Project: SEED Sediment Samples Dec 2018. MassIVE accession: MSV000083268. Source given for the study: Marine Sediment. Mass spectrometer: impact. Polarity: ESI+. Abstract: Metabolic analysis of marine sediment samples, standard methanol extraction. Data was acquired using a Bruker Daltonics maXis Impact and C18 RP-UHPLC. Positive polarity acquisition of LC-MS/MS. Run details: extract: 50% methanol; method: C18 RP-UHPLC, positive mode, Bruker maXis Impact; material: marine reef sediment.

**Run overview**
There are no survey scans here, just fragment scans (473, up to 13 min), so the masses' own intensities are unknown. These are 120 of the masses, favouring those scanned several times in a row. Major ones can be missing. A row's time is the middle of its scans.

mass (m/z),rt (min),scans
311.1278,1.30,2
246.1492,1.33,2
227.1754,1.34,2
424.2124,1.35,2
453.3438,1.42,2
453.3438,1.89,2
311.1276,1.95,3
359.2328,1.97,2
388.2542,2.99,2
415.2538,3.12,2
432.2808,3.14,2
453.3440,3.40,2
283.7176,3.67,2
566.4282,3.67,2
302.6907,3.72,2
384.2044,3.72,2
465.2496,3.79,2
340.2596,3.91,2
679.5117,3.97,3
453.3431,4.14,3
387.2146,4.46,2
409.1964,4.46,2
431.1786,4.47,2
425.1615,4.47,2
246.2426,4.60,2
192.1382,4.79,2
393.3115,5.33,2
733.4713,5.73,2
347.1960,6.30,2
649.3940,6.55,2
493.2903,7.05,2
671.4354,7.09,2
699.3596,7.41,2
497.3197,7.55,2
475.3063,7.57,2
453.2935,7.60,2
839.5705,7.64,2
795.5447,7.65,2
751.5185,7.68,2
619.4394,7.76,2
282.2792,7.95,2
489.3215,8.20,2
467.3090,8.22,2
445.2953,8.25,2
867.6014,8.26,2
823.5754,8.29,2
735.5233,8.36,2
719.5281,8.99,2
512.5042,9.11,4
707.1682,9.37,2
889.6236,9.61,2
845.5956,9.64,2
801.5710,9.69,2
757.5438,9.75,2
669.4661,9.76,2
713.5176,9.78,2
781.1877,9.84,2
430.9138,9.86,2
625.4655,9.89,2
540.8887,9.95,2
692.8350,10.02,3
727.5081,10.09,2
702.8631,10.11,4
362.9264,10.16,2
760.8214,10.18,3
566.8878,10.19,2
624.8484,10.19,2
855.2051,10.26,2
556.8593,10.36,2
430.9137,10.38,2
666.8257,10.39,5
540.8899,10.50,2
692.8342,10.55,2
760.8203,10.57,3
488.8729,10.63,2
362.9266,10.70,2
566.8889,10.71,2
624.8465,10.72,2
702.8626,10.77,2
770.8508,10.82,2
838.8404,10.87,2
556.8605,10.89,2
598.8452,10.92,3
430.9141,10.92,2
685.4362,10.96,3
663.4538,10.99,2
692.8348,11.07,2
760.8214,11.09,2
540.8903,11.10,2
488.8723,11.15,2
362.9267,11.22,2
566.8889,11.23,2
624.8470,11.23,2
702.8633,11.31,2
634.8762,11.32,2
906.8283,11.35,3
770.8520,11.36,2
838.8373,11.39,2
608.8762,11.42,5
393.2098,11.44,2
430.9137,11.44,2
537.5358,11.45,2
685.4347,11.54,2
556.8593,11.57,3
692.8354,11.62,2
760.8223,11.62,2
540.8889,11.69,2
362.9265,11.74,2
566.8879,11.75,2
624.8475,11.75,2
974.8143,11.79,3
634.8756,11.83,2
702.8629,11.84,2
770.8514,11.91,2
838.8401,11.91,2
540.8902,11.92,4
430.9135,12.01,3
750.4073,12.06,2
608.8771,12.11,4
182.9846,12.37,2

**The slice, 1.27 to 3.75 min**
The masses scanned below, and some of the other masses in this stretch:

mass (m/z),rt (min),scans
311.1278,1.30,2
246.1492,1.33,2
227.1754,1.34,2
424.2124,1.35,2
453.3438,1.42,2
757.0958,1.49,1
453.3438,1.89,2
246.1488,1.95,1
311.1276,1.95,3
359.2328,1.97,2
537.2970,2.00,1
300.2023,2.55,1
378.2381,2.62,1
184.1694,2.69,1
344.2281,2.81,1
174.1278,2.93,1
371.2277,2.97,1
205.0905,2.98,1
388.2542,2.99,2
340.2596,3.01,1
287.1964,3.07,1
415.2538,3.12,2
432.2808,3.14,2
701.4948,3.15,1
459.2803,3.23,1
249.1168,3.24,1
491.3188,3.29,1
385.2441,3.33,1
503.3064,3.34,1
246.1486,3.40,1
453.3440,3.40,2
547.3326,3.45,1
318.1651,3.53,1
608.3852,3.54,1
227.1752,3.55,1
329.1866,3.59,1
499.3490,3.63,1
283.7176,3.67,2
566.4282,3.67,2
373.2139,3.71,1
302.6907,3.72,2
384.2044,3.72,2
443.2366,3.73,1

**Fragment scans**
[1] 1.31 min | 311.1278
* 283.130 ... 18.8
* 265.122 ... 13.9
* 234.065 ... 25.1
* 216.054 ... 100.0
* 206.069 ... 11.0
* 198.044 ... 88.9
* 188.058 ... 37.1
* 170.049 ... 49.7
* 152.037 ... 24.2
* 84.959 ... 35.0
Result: Reads as calcium adduct ion (CaC13H23N2O4+).

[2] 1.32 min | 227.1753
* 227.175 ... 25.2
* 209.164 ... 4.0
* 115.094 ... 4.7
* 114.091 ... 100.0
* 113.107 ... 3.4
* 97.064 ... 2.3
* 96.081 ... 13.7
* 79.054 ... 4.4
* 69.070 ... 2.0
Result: Ion formula C12H23N2O2+; adduct and structure open.
Annotated peaks: 227.175 C12H23N2O2+ precursor | 209.164 C12H21N2O+ | 114.091 C6H12NO+ | 96.081 C6H10N+ | 79.054 C6H7+

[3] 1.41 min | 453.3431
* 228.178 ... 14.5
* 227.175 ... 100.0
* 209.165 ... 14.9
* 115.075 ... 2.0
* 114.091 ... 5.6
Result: Tentative composition C24H45N4O4+.
Annotated peaks: 227.175 C12H23N2O2+ | 209.165 C12H21N2O+ | 114.091 C6H12NO+

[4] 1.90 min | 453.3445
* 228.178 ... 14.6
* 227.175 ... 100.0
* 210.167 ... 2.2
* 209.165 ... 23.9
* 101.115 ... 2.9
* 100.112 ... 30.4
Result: Ion formula C24H45N4O4+; adduct and structure open.
Annotated peaks: 227.175 C12H23N2O2+ | 209.165 C12H21N2O+ | 100.112 C6H14N+

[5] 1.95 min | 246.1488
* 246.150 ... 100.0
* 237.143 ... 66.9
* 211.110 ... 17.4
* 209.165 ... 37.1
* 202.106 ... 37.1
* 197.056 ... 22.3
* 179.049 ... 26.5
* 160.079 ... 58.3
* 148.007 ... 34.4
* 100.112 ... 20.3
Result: Tentative composition C15H20NO2+. This scan alone may not settle the call. Some main peaks are unassigned, so the spectrum may be mixed.

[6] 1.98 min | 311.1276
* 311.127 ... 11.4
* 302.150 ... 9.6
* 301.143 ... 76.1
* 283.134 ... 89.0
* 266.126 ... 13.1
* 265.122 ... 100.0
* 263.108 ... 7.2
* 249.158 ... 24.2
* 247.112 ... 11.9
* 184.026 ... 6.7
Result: Tentative composition C19H19O4+. May be an in-source fragment.

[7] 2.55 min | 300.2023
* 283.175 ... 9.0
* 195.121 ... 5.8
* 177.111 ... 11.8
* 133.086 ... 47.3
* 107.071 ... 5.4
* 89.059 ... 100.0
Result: Hexaethylene glycol, OCCOCCOCCOCCOCCOCCO; C12H26O7, [M+NH4]+. No standard was run. Class: Organooxygen compounds.
Annotated peaks: 283.175 C12H27O7+ | 133.086 C6H13O3+ from *CCOCCOCCO | 107.071 C4H11O3+ from *OCCOCCO | 89.059 C4H9O2+ from *CCOCCO
Structure candidates for C12H26O7 [M+NH4]+, most likely first: Hexaethylene glycol, OCCOCCOCCOCCOCCOCCO: 0.94 | something else: 0.06

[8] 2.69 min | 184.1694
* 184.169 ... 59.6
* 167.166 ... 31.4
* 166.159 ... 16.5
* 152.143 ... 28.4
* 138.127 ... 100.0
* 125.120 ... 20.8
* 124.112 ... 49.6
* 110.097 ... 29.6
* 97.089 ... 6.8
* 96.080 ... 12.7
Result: C11H22NO+; most likely C11H21NO as [M+H]+. No structure assigned.
Annotated peaks: 184.169 C11H22NO+ precursor | 166.159 C11H20N+ | 152.143 C10H18N+ | 138.127 C9H16N+ | 124.112 C8H14N+ | 110.097 C7H12N+ | 96.080 C6H10N+

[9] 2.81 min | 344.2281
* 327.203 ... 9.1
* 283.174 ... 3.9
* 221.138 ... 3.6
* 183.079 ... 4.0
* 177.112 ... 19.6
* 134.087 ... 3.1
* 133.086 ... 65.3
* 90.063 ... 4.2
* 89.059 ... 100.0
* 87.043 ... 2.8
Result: Formula C14H30O8, ion [M+NH4]+. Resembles heptaethylene glycol (OCCOCCOCCOCCOCCOCCOCCO) but not peak for peak; possibly an isomer.
Annotated peaks: 133.086 C6H13O3+ | 89.059 C4H9O2+

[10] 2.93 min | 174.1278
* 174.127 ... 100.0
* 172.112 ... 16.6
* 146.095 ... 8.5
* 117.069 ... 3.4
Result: Ion formula C12H16N+; adduct and structure open.

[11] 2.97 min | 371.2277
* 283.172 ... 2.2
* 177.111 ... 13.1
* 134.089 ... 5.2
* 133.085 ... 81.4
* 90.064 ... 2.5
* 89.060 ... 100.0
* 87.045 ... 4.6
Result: Octaethylene glycol, OCCOCCOCCOCCOCCOCCOCCOCCO; C16H34O9, [M+H]+. No standard was run. Class: Organooxygen compounds.
Annotated peaks: 177.111 C8H17O4+ from *CCOCCOCCOCCO | 133.085 C6H13O3+ from *CCOCCOCCO | 89.060 C4H9O2+ from *CCOCCO
Structure candidates for C16H34O9 [M+H]+, most likely first: Octaethylene glycol, OCCOCCOCCOCCOCCOCCOCCOCCO: 0.92 | something else: 0.08

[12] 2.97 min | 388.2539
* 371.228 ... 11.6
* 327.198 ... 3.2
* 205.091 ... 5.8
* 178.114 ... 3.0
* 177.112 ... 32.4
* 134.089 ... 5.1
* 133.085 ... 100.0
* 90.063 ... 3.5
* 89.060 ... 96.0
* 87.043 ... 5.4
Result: Comes out with scan 11, and the two masses fit one molecule, C16H34O9, as [M+H]+ there and [M+NH4]+ here. [M+NH4]+ of C16H34O9, probably Octaethylene glycol, OCCOCCOCCOCCOCCOCCOCCOCCO. Class: Organooxygen compounds.
Annotated peaks: 371.228 C16H35O9+ | 177.112 C8H17O4+ from *CCOCCOCCOCCO | 133.085 C6H13O3+ from *CCOCCOCCO | 89.060 C4H9O2+ from *CCOCCO | 87.043 C4H7O2+
Structure candidates for C16H34O9 [M+NH4]+, most likely first: Octaethylene glycol, OCCOCCOCCOCCOCCOCCOCCOCCO: 0.90 | something else: 0.10

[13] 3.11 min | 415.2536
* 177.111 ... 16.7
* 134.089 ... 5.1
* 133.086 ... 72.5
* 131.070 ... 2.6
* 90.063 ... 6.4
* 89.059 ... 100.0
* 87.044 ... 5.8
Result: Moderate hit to Nonaethylene glycol, OCCOCCOCCOCCOCCOCCOCCOCCOCCO; C18H38O10 as [M+H]+. The formula is firmer than the structure.
Annotated peaks: 177.111 C8H17O4+ | 133.086 C6H13O3+ | 131.070 C6H11O3+ | 89.059 C4H9O2+ | 87.044 C4H7O2+

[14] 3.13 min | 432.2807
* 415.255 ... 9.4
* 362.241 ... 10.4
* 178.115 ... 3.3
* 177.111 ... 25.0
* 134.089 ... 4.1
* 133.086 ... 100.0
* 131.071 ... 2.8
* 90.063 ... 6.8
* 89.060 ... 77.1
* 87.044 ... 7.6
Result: Appears at about the same time as scan 13, and the two masses fit one molecule, C18H38O10, as [M+H]+ there and [M+NH4]+ here. [M+NH4]+ of C18H38O10, probably Nonaethylene glycol, OCCOCCOCCOCCOCCOCCOCCOCCOCCO. Class: Organooxygen compounds.
Annotated peaks: 415.255 C18H39O10+ | 177.111 C8H17O4+ from *CCOCCOCCOCCO | 133.086 C6H13O3+ from *CCOCCOCCO | 89.060 C4H9O2+ from *CCOCCO | 87.044 C4H7O2+
Structure candidates for C18H38O10 [M+NH4]+, most likely first: Nonaethylene glycol, OCCOCCOCCOCCOCCOCCOCCOCCOCCO: 0.87 | something else: 0.13

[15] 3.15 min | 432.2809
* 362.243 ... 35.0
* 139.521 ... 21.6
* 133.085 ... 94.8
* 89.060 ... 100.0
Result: Appears at about the same time as scan 13, and the two masses fit one molecule, C18H38O10, as [M+H]+ there and [M+NH4]+ here. The ion is then C18H42NO10+.

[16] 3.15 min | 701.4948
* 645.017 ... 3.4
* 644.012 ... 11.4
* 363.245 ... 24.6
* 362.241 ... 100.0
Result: C36H66N6NaO6+; most likely C18H33N3O3 as [2M+Na]+. No structure assigned. This ion alone may not settle the call.
Annotated peaks: 362.241 C18H33N3NaO3+

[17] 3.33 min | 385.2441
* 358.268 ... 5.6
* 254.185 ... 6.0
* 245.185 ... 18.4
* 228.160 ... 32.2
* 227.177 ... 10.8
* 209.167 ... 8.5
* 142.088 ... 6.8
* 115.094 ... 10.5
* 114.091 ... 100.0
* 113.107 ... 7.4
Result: Tentative composition C17H37O9+. This scan alone may not settle the call. Some main peaks are unassigned, so the spectrum may be mixed.

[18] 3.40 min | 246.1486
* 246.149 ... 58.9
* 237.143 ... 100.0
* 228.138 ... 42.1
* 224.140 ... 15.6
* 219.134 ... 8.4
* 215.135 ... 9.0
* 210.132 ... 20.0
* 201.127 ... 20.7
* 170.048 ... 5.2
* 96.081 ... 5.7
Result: Mass differences fit H2O to 228.138, CH3NO to 201.127. Low-mass fragments fit 96.081 C6H10N+.

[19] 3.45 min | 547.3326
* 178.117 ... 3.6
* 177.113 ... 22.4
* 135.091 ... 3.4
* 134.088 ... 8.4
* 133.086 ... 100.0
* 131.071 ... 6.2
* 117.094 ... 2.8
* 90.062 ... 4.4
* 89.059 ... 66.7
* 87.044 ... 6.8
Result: [M+H]+ of C24H50O13, probably dodecaethylene glycol, OCCOCCOCCOCCOCCOCCOCCOCCOCCOCCOCCOCCO. Class: Organooxygen compounds.
Annotated peaks: 177.113 C8H17O4+ from *CCOCCOCCOCCO | 133.086 C6H13O3+ from *CCOCCOCCO | 89.059 C4H9O2+ from *CCOCCO | 87.044 C4H7O2+
Structure candidates for C24H50O13 [M+H]+, most likely first: dodecaethylene glycol, OCCOCCOCCOCCOCCOCCOCCOCCOCCOCCOCCOCCO: 0.83 | something else: 0.17

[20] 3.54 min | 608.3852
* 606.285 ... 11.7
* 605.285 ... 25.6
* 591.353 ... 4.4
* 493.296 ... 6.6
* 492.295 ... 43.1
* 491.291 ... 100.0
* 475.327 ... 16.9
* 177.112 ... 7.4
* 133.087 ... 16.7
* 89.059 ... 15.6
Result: Ion formula C26H58NO14+; adduct and structure open.

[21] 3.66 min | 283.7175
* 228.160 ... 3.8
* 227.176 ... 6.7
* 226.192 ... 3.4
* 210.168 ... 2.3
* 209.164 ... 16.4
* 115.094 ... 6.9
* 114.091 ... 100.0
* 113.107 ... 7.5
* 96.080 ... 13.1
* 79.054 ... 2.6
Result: No confident match or formula.

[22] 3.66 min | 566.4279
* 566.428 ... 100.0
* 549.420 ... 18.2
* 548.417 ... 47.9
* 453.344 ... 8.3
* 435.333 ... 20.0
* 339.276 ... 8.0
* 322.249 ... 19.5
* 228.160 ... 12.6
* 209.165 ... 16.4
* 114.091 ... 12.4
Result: C30H56N5O5+; most likely C30H55N5O5 as [M+H]+. No structure assigned.
Annotated peaks: 566.428 C30H56N5O5+ precursor | 548.417 C30H54N5O4+ | 435.333 C24H43N4O3+ | 339.276 C18H35N4O2+ | 322.249 C18H32N3O2+ | 228.160 C12H22NO3+ | 209.165 C12H21N2O+ | 114.091 C6H12NO+
Structure candidates for C30H55N5O5 [M+H]+, most likely first: O=C1CCCCCNC(=O)CCCCCNC(=O)CCCCCNC(=O)CCCCCNC(=O)CCCCCN1: 0.45 | something else: 0.55

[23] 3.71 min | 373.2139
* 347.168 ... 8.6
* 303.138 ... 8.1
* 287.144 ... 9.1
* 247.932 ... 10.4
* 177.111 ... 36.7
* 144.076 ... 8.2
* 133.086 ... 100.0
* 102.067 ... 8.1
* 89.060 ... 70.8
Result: Reads as magnesium adduct ion (MgC17H35NO4S+).

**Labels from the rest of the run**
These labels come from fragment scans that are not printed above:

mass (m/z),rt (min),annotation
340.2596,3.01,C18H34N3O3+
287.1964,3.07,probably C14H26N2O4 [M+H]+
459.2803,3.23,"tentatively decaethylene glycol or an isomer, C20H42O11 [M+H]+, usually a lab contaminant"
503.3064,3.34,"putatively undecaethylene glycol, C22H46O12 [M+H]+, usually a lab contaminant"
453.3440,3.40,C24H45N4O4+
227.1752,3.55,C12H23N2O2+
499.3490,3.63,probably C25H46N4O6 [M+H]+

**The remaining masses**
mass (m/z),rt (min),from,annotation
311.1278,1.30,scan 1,probably a calcium adduct ion
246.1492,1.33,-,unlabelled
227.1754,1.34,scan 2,C12H23N2O2+
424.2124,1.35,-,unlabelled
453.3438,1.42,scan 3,tentatively C24H45N4O4+
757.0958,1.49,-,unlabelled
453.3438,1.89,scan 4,C24H45N4O4+
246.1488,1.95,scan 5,tentatively C15H20NO2+ (the spectrum may be mixed)
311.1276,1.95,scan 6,tentatively C19H19O4+
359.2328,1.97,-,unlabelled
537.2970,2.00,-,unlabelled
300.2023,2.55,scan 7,"Hexaethylene glycol, C12H26O7 [M+NH4]+, usually a lab contaminant"
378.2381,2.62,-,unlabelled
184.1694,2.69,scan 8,probably C11H21NO [M+H]+
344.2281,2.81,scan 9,"tentatively heptaethylene glycol or an isomer, C14H30O8 [M+NH4]+, usually a lab contaminant"
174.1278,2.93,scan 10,probably C12H16N+
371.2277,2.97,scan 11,"Octaethylene glycol, C16H34O9 [M+H]+, usually a lab contaminant"
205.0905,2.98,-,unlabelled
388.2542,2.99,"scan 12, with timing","probably [M+NH4]+ of the molecule that gives 371.2277 (Octaethylene glycol), usually a lab contaminant"
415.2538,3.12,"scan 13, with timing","probably [M+H]+ of the molecule that gives 432.2808 (likely Nonaethylene glycol), usually a lab contaminant"
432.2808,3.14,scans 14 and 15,"likely Nonaethylene glycol, C18H38O10 [M+NH4]+, usually a lab contaminant"
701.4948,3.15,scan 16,probably C18H33N3O3 [2M+Na]+
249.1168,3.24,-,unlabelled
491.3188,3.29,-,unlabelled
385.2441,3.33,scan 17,tentatively C17H37O9+ (the spectrum may be mixed)
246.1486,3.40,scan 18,unlabelled
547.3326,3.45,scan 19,"likely dodecaethylene glycol, C24H50O13 [M+H]+, usually a lab contaminant"
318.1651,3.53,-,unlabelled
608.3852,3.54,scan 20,probably C26H58NO14+
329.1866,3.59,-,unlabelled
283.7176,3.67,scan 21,unlabelled
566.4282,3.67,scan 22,probably C30H55N5O5 [M+H]+
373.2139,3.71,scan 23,probably a magnesium adduct ion
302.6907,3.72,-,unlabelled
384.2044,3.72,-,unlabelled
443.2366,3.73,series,"probably an ethoxylated polymer, in a series with steps of C2H4O"

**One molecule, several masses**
- At 2.97 min, 2 masses probably come from one molecule, Octaethylene glycol (C16H34O9), usually a lab contaminant: 371.2277 [M+H]+ and 388.2542 [M+NH4]+.
- At 3.14 min, 2 masses probably come from one molecule, likely Nonaethylene glycol (C18H38O10), usually a lab contaminant: 432.2808 [M+NH4]+ and 415.2538 [M+H]+.